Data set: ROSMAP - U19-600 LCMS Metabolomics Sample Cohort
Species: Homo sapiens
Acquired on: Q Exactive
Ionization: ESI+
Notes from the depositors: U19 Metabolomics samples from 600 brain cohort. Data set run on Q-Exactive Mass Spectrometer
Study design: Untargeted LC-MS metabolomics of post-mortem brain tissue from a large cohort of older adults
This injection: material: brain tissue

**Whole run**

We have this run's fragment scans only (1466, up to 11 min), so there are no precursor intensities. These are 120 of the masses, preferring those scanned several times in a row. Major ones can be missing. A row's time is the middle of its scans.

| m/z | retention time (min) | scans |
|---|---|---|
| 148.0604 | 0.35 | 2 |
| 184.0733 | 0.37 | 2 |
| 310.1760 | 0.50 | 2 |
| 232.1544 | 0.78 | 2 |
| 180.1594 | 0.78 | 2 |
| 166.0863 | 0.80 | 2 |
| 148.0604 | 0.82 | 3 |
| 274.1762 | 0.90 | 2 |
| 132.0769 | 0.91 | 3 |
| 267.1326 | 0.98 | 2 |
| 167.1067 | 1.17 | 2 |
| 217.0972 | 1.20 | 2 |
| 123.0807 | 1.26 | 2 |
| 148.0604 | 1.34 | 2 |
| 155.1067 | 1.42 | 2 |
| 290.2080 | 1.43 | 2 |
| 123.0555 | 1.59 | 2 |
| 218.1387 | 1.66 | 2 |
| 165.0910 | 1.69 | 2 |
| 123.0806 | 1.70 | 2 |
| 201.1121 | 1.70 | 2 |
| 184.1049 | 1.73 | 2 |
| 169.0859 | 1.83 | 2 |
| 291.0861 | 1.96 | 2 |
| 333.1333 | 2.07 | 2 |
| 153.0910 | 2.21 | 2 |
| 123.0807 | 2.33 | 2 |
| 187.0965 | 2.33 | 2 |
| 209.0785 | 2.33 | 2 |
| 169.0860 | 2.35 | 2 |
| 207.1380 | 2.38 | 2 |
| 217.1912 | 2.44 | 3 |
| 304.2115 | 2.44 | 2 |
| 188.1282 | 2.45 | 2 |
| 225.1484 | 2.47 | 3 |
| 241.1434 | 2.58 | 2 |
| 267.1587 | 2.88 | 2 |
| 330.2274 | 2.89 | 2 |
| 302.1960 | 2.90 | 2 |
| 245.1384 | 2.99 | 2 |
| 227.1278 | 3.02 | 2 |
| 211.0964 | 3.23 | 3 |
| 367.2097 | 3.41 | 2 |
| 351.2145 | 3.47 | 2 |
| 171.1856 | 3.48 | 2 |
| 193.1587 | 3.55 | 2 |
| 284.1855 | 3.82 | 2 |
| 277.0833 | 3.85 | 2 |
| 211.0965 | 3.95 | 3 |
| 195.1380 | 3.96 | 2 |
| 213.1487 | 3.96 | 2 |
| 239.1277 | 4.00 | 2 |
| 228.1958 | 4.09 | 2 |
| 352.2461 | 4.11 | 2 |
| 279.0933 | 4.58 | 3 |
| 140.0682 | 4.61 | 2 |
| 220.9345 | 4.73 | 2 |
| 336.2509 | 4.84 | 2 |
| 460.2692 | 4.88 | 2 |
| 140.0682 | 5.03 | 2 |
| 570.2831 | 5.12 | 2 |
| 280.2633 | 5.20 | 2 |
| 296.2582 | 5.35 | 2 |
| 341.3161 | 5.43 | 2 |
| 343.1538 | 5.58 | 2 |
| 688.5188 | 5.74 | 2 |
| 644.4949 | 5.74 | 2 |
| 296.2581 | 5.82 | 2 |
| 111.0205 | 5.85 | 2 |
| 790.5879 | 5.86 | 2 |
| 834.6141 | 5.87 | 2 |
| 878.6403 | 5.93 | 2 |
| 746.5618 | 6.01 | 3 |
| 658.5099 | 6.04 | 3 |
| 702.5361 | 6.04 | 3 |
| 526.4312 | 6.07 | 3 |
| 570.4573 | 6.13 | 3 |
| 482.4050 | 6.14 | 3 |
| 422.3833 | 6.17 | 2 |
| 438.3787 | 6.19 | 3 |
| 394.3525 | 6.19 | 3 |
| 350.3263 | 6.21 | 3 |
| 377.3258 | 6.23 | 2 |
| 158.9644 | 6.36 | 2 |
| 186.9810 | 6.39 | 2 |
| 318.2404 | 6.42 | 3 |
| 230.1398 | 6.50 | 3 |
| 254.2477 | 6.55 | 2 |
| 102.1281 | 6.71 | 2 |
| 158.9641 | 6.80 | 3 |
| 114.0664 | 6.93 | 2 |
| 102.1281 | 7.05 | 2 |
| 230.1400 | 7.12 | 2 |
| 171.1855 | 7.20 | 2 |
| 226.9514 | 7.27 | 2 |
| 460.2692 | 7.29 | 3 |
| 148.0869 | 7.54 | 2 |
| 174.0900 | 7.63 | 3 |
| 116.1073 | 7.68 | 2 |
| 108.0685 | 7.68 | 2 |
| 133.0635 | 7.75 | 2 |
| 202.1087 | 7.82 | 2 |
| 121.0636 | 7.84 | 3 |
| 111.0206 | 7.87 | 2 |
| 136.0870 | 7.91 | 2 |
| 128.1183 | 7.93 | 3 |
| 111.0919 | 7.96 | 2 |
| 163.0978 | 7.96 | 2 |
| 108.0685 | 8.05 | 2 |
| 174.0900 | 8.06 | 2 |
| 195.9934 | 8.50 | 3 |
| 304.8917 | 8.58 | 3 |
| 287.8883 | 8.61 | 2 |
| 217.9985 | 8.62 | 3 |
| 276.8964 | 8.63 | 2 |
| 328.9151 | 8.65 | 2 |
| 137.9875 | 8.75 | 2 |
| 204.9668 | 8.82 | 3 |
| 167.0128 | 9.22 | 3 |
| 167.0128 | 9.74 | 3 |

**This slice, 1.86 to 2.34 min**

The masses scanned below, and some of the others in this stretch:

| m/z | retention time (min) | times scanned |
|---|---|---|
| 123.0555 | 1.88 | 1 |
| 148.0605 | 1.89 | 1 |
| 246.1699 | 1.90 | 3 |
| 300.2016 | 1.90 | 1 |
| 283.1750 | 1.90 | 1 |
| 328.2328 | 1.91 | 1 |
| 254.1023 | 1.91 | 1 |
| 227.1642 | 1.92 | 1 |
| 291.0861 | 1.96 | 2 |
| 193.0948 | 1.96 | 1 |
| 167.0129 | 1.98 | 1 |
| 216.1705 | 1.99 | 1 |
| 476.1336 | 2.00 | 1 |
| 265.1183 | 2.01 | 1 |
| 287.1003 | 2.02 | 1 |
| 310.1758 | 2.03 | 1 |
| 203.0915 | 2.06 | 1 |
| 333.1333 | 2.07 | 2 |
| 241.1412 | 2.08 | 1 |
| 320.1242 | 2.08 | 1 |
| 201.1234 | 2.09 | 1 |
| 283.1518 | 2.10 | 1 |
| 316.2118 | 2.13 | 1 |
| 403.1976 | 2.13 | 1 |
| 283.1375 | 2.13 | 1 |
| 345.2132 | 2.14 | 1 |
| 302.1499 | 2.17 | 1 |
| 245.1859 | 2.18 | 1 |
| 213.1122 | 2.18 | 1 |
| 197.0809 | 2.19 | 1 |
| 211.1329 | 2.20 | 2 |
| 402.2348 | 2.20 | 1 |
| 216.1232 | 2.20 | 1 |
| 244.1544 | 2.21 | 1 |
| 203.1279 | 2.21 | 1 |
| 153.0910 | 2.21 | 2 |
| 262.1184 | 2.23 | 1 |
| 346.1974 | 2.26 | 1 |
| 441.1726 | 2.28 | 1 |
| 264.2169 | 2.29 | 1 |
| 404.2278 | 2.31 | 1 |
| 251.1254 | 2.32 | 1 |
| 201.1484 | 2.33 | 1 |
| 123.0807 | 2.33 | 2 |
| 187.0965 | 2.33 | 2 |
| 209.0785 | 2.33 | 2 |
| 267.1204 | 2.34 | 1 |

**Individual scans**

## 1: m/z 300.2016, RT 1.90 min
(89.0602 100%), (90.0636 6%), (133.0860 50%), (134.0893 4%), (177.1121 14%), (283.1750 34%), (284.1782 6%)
Hexaethylene glycol, OCCOCCOCCOCCOCCOCCO; C12H26O7, [M+NH4]+. No standard was run.
Fragment ions:
- 89.0602 C4H9O2+ (piece *CCOCCO)
- 133.0860 C6H13O3+ (piece *CCOCCOCCO)
- 283.1750 C12H27O7+ (NH3 lost)
Candidates for C12H26O7 [M+NH4]+, with the chance of each:
- 94% Hexaethylene glycol, OCCOCCOCCOCCOCCOCCO
- 6% none of these

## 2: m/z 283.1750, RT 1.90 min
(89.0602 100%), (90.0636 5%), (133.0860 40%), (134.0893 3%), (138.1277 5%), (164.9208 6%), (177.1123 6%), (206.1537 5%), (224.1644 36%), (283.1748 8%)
Elutes with scan 1, and together they fit one molecule, C12H26O7, as [M+NH4]+ there and [M+H]+ here. [M+H]+ of C12H26O7, probably Hexaethylene glycol, OCCOCCOCCOCCOCCOCCO. This scan alone may not settle the call.
Fragment ions:
- 89.0602 C4H9O2+ (piece *CCOCCO)
- 133.0860 C6H13O3+ (piece *CCOCCOCCO)
- 177.1123 C8H17O4+ (piece *CCOCCOCCOCCO)
- 283.1748 C12H27O7+ precursor
Candidates for C12H26O7 [M+H]+, with the chance of each:
- 87% Hexaethylene glycol, OCCOCCOCCOCCOCCOCCO
- 13% none of these

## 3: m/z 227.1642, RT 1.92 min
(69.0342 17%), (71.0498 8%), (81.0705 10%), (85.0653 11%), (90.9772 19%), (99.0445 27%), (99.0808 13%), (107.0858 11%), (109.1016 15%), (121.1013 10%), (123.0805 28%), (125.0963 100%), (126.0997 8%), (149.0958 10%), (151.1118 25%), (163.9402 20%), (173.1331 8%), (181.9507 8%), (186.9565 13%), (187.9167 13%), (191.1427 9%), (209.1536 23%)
Composition C13H23O3+; not identified further.
Fragment ions:
- 69.0342 C4H5O+ (C9H18O2 lost)
- 71.0498 C4H7O+ (C9H16O2 lost)
- 81.0705 C6H9+ (C7H14O3 lost)
- 85.0653 C5H9O+ (C8H14O2 lost)
- 99.0445 C5H7O2+ (C8H16O lost)
- 99.0808 C6H11O+ (C7H12O2 lost)
- 107.0858 C8H11+ (C5H12O3 lost)
- 109.1016 C8H13+ (C5H10O3 lost)
- 121.1013 C9H13+ (C4H10O3 lost)
- 123.0805 C8H11O+ (C5H12O2 lost)
- 125.0963 C8H13O+ (C5H10O2 lost)
- 149.0958 C10H13O+
- 151.1118 C10H15O+ (C3H8O2 lost)
- 173.1331 C13H17+ (3 H2O lost)
- 191.1427 C13H19O+ (2 H2O lost)
- 209.1536 C13H21O2+ (H2O lost)

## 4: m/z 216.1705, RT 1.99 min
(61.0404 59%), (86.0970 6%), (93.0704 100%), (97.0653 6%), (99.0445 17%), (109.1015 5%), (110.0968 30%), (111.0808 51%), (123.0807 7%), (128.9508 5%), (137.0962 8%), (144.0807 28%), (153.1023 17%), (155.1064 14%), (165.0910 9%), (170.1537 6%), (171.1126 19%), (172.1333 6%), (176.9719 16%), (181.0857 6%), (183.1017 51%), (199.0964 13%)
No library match. No formula scored well. Neutral losses: C2H7N to 171.1126. Fragments with one fitting formula: 172.1333 C9H18NO2+, 111.0808 C7H11O+, 110.0968 C7H12N+, 99.0445 C5H7O2+, 97.0653 C6H9O+, 86.0970 C5H12N+.

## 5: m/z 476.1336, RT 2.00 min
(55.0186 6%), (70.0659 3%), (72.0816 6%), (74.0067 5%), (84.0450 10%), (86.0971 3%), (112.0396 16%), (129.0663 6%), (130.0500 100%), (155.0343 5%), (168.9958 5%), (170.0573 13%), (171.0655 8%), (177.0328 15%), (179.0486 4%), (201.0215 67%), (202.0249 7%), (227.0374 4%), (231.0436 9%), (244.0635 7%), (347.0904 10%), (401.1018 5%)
Ion C18H26N3O10S+, likely [M+H]+ of C18H25N3O10S; structure open.
Fragment ions:
- 55.0186 C3H3O+
- 72.0816 C4H10N+
- 74.0067 C2H4NS+
- 84.0450 C4H6NO+
- 112.0396 C5H6NO2+
- 129.0663 C5H9N2O2+
- 130.0500 C5H8NO3+
- 155.0343 C7H7O4+
- 168.9958 C7H5O3S+
- 171.0655 C8H11O4+
- 177.0328 C5H9N2O3S+
- 201.0215 C8H9O4S+
- 227.0374 C10H11O4S+
- 401.1018 C16H21N2O8S+ (C2H5NO2 lost)

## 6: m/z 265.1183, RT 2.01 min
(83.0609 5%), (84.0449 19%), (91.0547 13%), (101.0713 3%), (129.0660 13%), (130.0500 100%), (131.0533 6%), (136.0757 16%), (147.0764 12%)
Neutral formula C13H16N2O4 ([M+H]+); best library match Phenylacetylglutamine, SMILES NC(=O)CCC(NC(=O)Cc1ccccc1)C(=O)O.
Fragment ions:
- 83.0609 C4H7N2+ (C9H10O4 lost)
- 84.0449 C4H6NO+ (C9H11NO3 lost)
- 91.0547 C7H7+ benzyl/tropylium
- 101.0713 C4H9N2O+ (C9H8O3 lost)
- 129.0660 C5H9N2O2+ (C8H8O2 lost)
- 130.0500 C5H8NO3+ (piece *C(CCC(N)=O)C(=O)O)
- 136.0757 C8H10NO+ (piece *NC(=O)Cc1ccccc1)
- 147.0764 C5H11N2O3+ (piece *NC(CCC(N)=O)C(=O)O)

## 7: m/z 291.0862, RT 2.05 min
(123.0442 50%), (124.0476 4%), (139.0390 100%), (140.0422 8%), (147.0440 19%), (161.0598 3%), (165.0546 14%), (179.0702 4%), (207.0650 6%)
epicatechin, C15H14O6, [M+H]+, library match (level 2). SMILES Oc1cc(C2Oc3cc(O)cc(O)c3CC2O)ccc1O The isomer 3`,4,4`,5,7-Pentahydroxyflavan (Oc1cc(O)c2c(c1)OC(c1ccc(O)c(O)c1)CC2O) fits about as well.
Fragment ions:
- 123.0442 C7H7O2+ (C8H8O4 lost)
- 139.0390 C7H7O3+ (C8H8O3 lost)
- 147.0440 C9H7O2+ (C6H8O4 lost)
- 161.0598 C10H9O2+ (C5H6O4 lost)
- 165.0546 C9H9O3+ (C6H6O3 lost)
- 179.0702 C10H11O3+ (C5H4O3 lost)
- 207.0650 C11H11O4+ (C4H4O2 lost)

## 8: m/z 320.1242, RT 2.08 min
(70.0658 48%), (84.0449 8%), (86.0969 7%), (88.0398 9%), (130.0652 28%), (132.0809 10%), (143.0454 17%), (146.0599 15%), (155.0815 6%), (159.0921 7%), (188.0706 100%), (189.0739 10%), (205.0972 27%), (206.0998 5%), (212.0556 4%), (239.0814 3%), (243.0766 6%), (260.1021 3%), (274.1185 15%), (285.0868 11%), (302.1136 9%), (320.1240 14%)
[M+H]+ of C15H17N3O5; probably aspartyltryptophan, NC(CC(=O)O)C(=O)NC(Cc1c[nH]c2ccccc12)C(=O)O or a near isomer. Class: Carboxylic acids and derivatives.
Fragment ions:
- 70.0658 C4H8N+
- 84.0449 C4H6NO+
- 86.0969 C5H12N+
- 88.0398 C3H6NO2+
- 130.0652 C9H8N+ (C6H10N2O5 lost)
- 132.0809 C9H10N+ (C6H8N2O5 lost)
- 143.0454 C5H7N2O3+ (C10H11NO2 lost)
- 146.0599 C9H8NO+ (C6H10N2O4 lost)
- 155.0815 C7H11N2O2+ (C8H7NO3 lost)
- 159.0921 C10H11N2+ (C5H7NO5 lost)
- 188.0706 C11H10NO2+ (C4H8N2O3 lost)
- 205.0972 C11H13N2O2+ (C4H5NO3 lost)
- 212.0556 C9H10NO5+ (C6H8N2 lost)
- 243.0766 C13H11N2O3+ (C2H7NO2 lost)
- 274.1185 C14H16N3O3+ (CH2O2 lost)
- 285.0868 C15H13N2O4+ (H2O + NH3 lost)
- 302.1136 C15H16N3O4+ (H2O lost)
- 320.1240 C15H18N3O5+ precursor

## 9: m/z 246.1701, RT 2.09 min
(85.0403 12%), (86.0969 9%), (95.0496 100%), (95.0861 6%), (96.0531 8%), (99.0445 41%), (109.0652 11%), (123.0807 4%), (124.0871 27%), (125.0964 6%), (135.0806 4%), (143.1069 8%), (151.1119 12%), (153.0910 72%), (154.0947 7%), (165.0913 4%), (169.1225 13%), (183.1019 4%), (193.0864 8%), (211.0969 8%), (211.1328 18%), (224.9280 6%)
Composition C12H24NO4+; not identified further.
Fragment ions:
- 95.0496 C6H7O+
- 95.0861 C7H11+ (C5H13NO4 lost)
- 99.0445 C5H7O2+ (C7H17NO2 lost)
- 109.0652 C7H9O+
- 123.0807 C8H11O+
- 125.0964 C8H13O+ (C4H11NO3 lost)
- 143.1069 C8H15O2+ (C4H9NO2 lost)
- 151.1119 C10H15O+
- 153.0910 C9H13O2+
- 169.1225 C10H17O2+ (C2H7NO2 lost)
- 211.1328 C12H19O3+ (H2O + NH3 lost)

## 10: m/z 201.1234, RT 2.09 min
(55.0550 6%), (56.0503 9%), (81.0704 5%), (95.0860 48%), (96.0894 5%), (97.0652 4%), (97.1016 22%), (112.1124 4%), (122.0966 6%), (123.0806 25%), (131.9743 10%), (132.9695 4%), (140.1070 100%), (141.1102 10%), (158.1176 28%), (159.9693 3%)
Composition C9H17N2O3+; not identified further.
Fragment ions:
- 55.0550 C4H7+ (C5H10N2O3 lost)
- 56.0503 C3H6N+ (C6H11NO3 lost)
- 81.0704 C6H9+ (C3H8N2O3 lost)
- 95.0860 C7H11+ (C2H6N2O3 lost)
- 97.1016 C7H13+ (C2H4N2O3 lost)
- 122.0966 C8H12N+ (CH5NO3 lost)
- 123.0806 C8H11O+ (CH6N2O2 lost)
- 140.1070 C8H14NO+ (CH3NO2 lost)
- 158.1176 C8H16NO2+ (HNCO lost)

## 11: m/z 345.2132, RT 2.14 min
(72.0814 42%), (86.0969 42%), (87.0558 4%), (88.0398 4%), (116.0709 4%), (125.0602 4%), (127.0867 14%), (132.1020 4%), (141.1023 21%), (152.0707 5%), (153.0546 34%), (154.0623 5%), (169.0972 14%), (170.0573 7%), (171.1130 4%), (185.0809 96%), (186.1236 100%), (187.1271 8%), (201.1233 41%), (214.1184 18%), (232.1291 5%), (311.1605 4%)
Ion C15H29N4O5+, likely [M+H]+ of C15H28N4O5; structure open.
Fragment ions:
- 72.0814 C4H10N+
- 86.0969 C5H12N+
- 87.0558 C3H7N2O+
- 88.0398 C3H6NO2+
- 116.0709 C5H10NO2+
- 125.0602 C7H9O2+
- 127.0867 C6H11N2O+
- 132.1020 C6H14NO2+
- 141.1023 C7H13N2O+
- 152.0707 C8H10NO2+ (C7H19N3O3 lost)
- 153.0546 C8H9O3+ (C7H20N4O2 lost)
- 154.0623 C6H8N3O2+ (C9H21NO3 lost)
- 169.0972 C8H13N2O2+ (C7H16N2O3 lost)
- 185.0809 C9H13O4+ (C6H16N4O lost)
- 186.1236 C8H16N3O2+ (C7H13NO3 lost)
- 201.1233 C9H17N2O3+ (C6H12N2O2 lost)
- 214.1184 C9H16N3O3+ (C6H13NO2 lost)
- 232.1291 C9H18N3O4+ (C6H11NO lost)

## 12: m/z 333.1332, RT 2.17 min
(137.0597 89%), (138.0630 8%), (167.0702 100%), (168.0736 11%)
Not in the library, but it fragments like Epiafzelechin Trimethyl Ether (COc1ccc(C2Oc3cc(OC)cc(OC)c3CC2O)cc1) offset by +15.9949 = +O. (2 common, 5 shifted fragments) Ion C18H21O6+, neutral C18H20O6. Suggests an extra oxygen (hydroxylated or oxidized form). The scaffold is a hypothesis.
Fragment ions:
- 137.0597 C8H9O2+ (C10H12O4 lost)
- 167.0702 C9H11O3+ (C9H10O3 lost)

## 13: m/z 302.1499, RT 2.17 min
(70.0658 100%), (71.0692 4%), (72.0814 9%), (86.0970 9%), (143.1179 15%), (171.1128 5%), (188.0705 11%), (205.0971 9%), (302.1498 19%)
[M+H]+ of C16H19N3O3; probably prolyltryptophan, O=C(O)C(Cc1c[nH]c2ccccc12)NC(=O)C1CCCN1 or a near isomer.
Fragment ions:
- 70.0658 C4H8N+
- 72.0814 C4H10N+
- 86.0970 C5H12N+
- 143.1179 C7H15N2O+ (C9H5NO2 lost)
- 171.1128 C8H15N2O2+ (C8H5NO lost)
- 188.0705 C11H10NO2+ (C5H10N2O lost)
- 205.0971 C11H13N2O2+ (C5H7NO lost)
- 302.1498 C16H20N3O3+ precursor

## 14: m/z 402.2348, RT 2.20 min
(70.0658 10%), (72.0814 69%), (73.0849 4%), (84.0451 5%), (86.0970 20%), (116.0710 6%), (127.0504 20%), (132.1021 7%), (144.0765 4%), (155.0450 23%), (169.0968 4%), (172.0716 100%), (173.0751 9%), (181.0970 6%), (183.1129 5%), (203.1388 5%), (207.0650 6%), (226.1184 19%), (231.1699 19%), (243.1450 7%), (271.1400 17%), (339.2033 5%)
Ion C17H32N5O6+, likely [M+H]+ of C17H31N5O6; structure open.
Fragment ions:
- 70.0658 C4H8N+
- 72.0814 C4H10N+
- 84.0451 C4H6NO+
- 86.0970 C5H12N+
- 116.0710 C5H10NO2+
- 127.0504 C5H7N2O2+
- 132.1021 C6H14NO2+
- 144.0765 C5H10N3O2+
- 155.0450 C6H7N2O3+
- 169.0968 C8H13N2O2+
- 172.0716 C6H10N3O3+
- 181.0970 C9H13N2O2+
- 183.1129 C9H15N2O2+
- 203.1388 C9H19N2O3+ (C8H13N3O3 lost)
- 207.0650 C11H11O4+
- 226.1184 C10H16N3O3+ (C7H16N2O3 lost)
- 231.1699 C11H23N2O3+ (C6H9N3O3 lost)
- 243.1450 C10H19N4O3+ (C7H13NO3 lost)
- 271.1400 C11H19N4O4+ (C6H13NO2 lost)
- 339.2033 C16H27N4O4+ (CH5NO2 lost)
Candidates for C17H31N5O6 [M+H]+, with the chance of each:
- 9% CC(C)CC(NC(=O)C(NC(=O)C(CC(N)=O)NC(=O)CN)C(C)C)C(=O)O (in silico)
- 3% CCC(C)C(NC(=O)C(NC(=O)C(CC(N)=O)NC(=O)CN)C(C)C)C(=O)O (in silico)
- 88% none of these

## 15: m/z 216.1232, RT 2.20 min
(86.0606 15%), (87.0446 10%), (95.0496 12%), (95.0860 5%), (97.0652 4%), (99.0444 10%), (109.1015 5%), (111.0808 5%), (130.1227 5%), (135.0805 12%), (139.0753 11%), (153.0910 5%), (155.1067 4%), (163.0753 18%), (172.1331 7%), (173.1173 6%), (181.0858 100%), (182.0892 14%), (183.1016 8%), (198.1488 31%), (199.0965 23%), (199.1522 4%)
Ion C10H18NO4+, likely [M+NH4]+ of C10H14O4; structure open.
Fragment ions:
- 87.0446 C4H7O2+ (C6H11NO2 lost)
- 95.0496 C6H7O+ (C4H11NO3 lost)
- 95.0860 C7H11+ (C3H7NO4 lost)
- 97.0652 C6H9O+ (C4H9NO3 lost)
- 99.0444 C5H7O2+ (C5H11NO2 lost)
- 109.1015 C8H13+ (C2H5NO4 lost)
- 111.0808 C7H11O+ (C3H7NO3 lost)
- 135.0805 C9H11O+
- 139.0753 C8H11O2+ (C2H7NO2 lost)
- 153.0910 C9H13O2+ (CH5NO2 lost)
- 155.1067 C9H15O2+ (CH3NO2 lost)
- 163.0753 C10H11O2+ (2 H2O + NH3 lost)
- 172.1331 C9H18NO2+ (CO2 lost)
- 173.1173 C9H17O3+ (HNCO lost)
- 181.0858 C10H13O3+ (H2O + NH3 lost)
- 199.0965 C10H15O4+ (NH3 lost)
Candidates for C10H14O4 [M+NH4]+, with the chance of each:
- 16% 1-(2-methyl-5-oxooxolan-2-yl)pentane-1,4-dione, CC(=O)CCC(=O)C1(C)CCC(=O)O1
- 3% 5-methyl-5-[(5-oxooxolan-2-yl)methyl]oxolan-2-one, CC1(CC2CCC(=O)O2)CCC(=O)O1
- 81% none of these

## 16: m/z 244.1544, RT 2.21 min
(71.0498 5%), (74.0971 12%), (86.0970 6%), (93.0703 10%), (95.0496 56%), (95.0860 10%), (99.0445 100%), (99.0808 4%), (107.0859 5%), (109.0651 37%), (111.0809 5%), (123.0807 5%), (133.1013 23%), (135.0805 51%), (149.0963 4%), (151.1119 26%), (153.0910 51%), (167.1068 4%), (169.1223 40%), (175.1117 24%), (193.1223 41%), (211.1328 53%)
Composition C12H22NO4+; not identified further.
Fragment ions:
- 71.0498 C4H7O+ (C8H15NO3 lost)
- 74.0971 C4H12N+ (C8H10O4 lost)
- 86.0970 C5H12N+ (C7H10O4 lost)
- 93.0703 C7H9+ (C5H13NO4 lost)
- 95.0496 C6H7O+ (C6H15NO3 lost)
- 95.0860 C7H11+ (C5H11NO4 lost)
- 99.0445 C5H7O2+ (C7H15NO2 lost)
- 107.0859 C8H11+ (C4H11NO4 lost)
- 109.0651 C7H9O+ (C5H13NO3 lost)
- 111.0809 C7H11O+ (C5H11NO3 lost)
- 123.0807 C8H11O+ (C4H11NO3 lost)
- 133.1013 C10H13+
- 135.0805 C9H11O+
- 151.1119 C10H15O+ (C2H7NO3 lost)
- 153.0910 C9H13O2+ (C3H9NO2 lost)
- 169.1223 C10H17O2+ (C2H5NO2 lost)

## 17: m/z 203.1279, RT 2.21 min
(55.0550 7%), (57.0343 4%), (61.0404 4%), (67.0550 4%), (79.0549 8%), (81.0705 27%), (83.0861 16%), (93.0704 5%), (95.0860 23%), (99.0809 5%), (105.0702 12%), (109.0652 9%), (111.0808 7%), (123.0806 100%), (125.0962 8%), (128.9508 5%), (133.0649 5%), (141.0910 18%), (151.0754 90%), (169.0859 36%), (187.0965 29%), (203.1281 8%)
Composition C10H19O4+; not identified further.
Fragment ions:
- 55.0550 C4H7+ (C6H12O4 lost)
- 67.0550 C5H7+ (C5H12O4 lost)
- 79.0549 C6H7+
- 81.0705 C6H9+ (C4H10O4 lost)
- 83.0861 C6H11+ (C4H8O4 lost)
- 93.0704 C7H9+
- 95.0860 C7H11+ (C3H8O4 lost)
- 99.0809 C6H11O+ (C4H8O3 lost)
- 105.0702 C8H9+
- 109.0652 C7H9O+
- 111.0808 C7H11O+ (C3H8O3 lost)
- 123.0806 C8H11O+
- 125.0962 C8H13O+ (C2H6O3 lost)
- 133.0649 C9H9O+
- 141.0910 C8H13O2+ (C2H6O2 lost)
- 151.0754 C9H11O2+
- 169.0859 C9H13O3+
- 187.0965 C9H15O4+ (CH4 lost)
- 203.1281 C10H19O4+ precursor

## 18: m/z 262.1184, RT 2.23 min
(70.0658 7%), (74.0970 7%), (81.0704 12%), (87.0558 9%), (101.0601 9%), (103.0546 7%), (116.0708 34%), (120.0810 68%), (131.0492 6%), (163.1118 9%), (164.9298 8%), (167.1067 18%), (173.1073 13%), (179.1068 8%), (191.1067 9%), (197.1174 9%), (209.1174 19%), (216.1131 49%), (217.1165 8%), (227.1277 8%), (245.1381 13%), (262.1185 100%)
Tentative composition C13H16N3O3+.
Fragment ions:
- 70.0658 C4H8N+ (C9H8N2O3 lost)
- 81.0704 C6H9+ (C7H7N3O3 lost)
- 87.0558 C3H7N2O+ (C10H9NO2 lost)
- 101.0601 C5H9O2+ (C8H7N3O lost)
- 103.0546 C8H7+ (C5H9N3O3 lost)
- 116.0708 C5H10NO2+ (C8H6N2O lost)
- 120.0810 C8H10N+ (C5H6N2O3 lost)
- 131.0492 C9H7O+ (C4H9N3O2 lost)
- 163.1118 C11H15O+ (C2HN3O2 lost)
- 167.1067 C10H15O2+ (C3HN3O lost)
- 173.1073 C11H13N2+ (C2H3NO3 lost)
- 179.1068 C11H15O2+ (C2HN3O lost)
- 191.1067 C12H15O2+ (CHN3O lost)
- 216.1131 C12H14N3O+ (CH2O2 lost)
- 262.1185 C13H16N3O3+ precursor

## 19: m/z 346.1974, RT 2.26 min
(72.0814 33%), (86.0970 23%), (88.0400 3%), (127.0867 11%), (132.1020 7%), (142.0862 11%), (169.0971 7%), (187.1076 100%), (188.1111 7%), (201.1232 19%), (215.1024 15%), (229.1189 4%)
Ion C15H28N3O6+, likely [M+H]+ of C15H27N3O6; structure open. Class: Polypeptides.
Fragment ions:
- 72.0814 C4H10N+
- 86.0970 C5H12N+
- 127.0867 C6H11N2O+
- 132.1020 C6H14NO2+
- 142.0862 C7H12NO2+
- 169.0971 C8H13N2O2+ (C7H15NO4 lost)
- 187.1076 C8H15N2O3+ (C7H13NO3 lost)
- 201.1232 C9H17N2O3+ (C6H11NO3 lost)
- 215.1024 C9H15N2O4+ (C6H13NO2 lost)
Candidates for C15H27N3O6 [M+H]+, with the chance of each:
- 9% Val-Asp-Ile, CCC(C)C(NC(=O)C(CC(=O)O)NC(=O)C(N)C(C)C)C(=O)O
- 7% Val-Asp-Leu, CC(C)CC(NC(=O)C(CC(=O)O)NC(=O)C(N)C(C)C)C(=O)O
- 84% none of these

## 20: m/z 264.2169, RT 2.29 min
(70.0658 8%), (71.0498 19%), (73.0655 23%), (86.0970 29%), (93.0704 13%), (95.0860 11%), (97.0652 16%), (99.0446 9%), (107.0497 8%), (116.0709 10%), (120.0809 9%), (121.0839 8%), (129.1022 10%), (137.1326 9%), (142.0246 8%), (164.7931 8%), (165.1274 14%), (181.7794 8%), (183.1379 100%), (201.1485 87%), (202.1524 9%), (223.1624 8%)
Tentative composition C13H30NO4+.
Fragment ions:
- 71.0498 C4H7O+
- 73.0655 C4H9O+ (C9H21NO3 lost)
- 93.0704 C7H9+
- 95.0860 C7H11+
- 97.0652 C6H9O+
- 99.0446 C5H7O2+
- 107.0497 C7H7O+
- 137.1326 C10H17+
- 165.1274 C11H17O+
- 183.1379 C11H19O2+
- 201.1485 C11H21O3+

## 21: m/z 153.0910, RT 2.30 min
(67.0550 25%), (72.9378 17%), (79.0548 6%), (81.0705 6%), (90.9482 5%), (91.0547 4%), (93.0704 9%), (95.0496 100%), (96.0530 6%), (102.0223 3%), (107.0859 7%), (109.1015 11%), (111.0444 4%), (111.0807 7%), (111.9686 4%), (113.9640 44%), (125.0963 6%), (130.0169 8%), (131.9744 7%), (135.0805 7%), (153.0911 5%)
Ion C9H13O2+, likely [M+H]+ of C9H12O2; structure open.
Fragment ions:
- 67.0550 C5H7+ (C4H6O2 lost)
- 79.0548 C6H7+ (C3H6O2 lost)
- 81.0705 C6H9+ (C3H4O2 lost)
- 93.0704 C7H9+ (C2H4O2 lost)
- 95.0496 C6H7O+ (C3H6O lost)
- 107.0859 C8H11+ (CH2O2 lost)
- 109.1015 C8H13+ (CO2 lost)
- 111.0807 C7H11O+ (C2H2O lost)
- 125.0963 C8H13O+ (CO lost)
- 135.0805 C9H11O+ (H2O lost)
- 153.0911 C9H13O2+ precursor

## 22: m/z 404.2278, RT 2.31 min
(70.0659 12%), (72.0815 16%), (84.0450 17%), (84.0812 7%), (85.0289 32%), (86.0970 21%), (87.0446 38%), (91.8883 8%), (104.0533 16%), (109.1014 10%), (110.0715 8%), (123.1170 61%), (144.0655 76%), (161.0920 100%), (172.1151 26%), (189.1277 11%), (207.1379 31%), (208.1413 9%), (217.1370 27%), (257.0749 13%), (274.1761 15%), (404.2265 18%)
Composition C19H34NO8+; not identified further. This scan alone may not settle the call.
Fragment ions:
- 85.0289 C4H5O2+
- 87.0446 C4H7O2+
- 109.1014 C8H13+
- 123.1170 C9H15+
- 189.1277 C13H17O+
- 207.1379 C13H19O2+ (C6H15NO6 lost)
- 404.2265 C19H34NO8+ precursor

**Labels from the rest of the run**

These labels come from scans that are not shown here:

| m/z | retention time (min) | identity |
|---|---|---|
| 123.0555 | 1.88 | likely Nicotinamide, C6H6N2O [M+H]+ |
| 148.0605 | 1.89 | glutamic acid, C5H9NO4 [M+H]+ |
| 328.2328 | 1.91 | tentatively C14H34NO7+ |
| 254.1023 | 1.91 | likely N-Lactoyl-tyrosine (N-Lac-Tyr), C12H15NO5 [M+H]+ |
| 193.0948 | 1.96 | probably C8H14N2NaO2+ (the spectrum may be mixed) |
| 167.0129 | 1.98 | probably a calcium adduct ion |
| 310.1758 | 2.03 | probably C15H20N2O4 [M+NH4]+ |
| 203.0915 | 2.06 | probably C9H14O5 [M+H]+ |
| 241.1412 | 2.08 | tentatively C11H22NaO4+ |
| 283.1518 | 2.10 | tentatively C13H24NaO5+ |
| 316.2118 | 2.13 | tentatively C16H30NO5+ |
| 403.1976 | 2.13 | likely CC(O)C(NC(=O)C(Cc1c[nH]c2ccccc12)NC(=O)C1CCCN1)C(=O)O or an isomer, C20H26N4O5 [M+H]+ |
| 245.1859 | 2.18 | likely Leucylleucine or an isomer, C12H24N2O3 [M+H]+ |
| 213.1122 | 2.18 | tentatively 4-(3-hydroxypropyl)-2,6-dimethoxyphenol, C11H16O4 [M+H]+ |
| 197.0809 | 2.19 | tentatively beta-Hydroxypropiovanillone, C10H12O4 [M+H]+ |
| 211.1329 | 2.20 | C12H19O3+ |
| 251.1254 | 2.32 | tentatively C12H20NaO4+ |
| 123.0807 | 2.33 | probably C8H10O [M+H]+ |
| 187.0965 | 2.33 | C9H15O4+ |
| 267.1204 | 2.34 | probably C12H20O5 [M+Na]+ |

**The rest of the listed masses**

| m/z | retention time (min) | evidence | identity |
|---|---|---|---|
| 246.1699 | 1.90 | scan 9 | C12H24NO4+ |
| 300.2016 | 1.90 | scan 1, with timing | probably [M+NH4]+ of the molecule that gives 283.1750 (likely Hexaethylene glycol), usually a lab contaminant |
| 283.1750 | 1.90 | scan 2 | likely Hexaethylene glycol, C12H26O7 [M+H]+, usually a lab contaminant |
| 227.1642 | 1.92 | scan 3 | C13H23O3+ |
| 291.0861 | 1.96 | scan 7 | putatively epicatechin or an isomer, C15H14O6 [M+H]+ |
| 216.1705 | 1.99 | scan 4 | unknown |
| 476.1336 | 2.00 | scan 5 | probably C18H25N3O10S [M+H]+ |
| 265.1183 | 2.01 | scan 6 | putatively Phenylacetylglutamine, C13H16N2O4 [M+H]+ |
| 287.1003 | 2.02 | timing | probably [M+Na]+ of the molecule that gives 265.1183 (putatively Phenylacetylglutamine) |
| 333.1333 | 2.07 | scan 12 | C18H21O6+ |
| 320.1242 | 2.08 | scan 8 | likely aspartyltryptophan or an isomer, C15H17N3O5 [M+H]+ |
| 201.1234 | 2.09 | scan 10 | C9H17N2O3+ |
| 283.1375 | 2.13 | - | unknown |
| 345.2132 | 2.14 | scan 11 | probably C15H28N4O5 [M+H]+ |
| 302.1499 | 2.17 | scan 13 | likely prolyltryptophan or an isomer, C16H19N3O3 [M+H]+ |
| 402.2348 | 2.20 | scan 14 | probably C17H31N5O6 [M+H]+ |
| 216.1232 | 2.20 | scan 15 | probably C10H14O4 [M+NH4]+ |
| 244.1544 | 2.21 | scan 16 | C12H22NO4+ |
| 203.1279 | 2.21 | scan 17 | C10H19O4+ |
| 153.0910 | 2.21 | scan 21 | probably C9H12O2 [M+H]+ |
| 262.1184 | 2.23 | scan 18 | tentatively C13H16N3O3+ |
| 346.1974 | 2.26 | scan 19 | probably C15H27N3O6 [M+H]+ |
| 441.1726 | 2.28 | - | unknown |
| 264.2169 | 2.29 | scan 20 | tentatively C13H30NO4+ |
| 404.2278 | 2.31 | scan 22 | probably C19H34NO8+ |
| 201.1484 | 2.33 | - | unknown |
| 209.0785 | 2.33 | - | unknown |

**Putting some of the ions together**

- At 1.90 min, 2 masses probably come from one molecule, likely Hexaethylene glycol (C12H26O7), usually a lab contaminant: 283.1750 [M+H]+ and 300.2016 [M+NH4]+.
- At 2.01 min, 2 masses probably come from one molecule, putatively Phenylacetylglutamine (C13H16N2O4): 265.1183 [M+H]+ and 287.1003 [M+Na]+.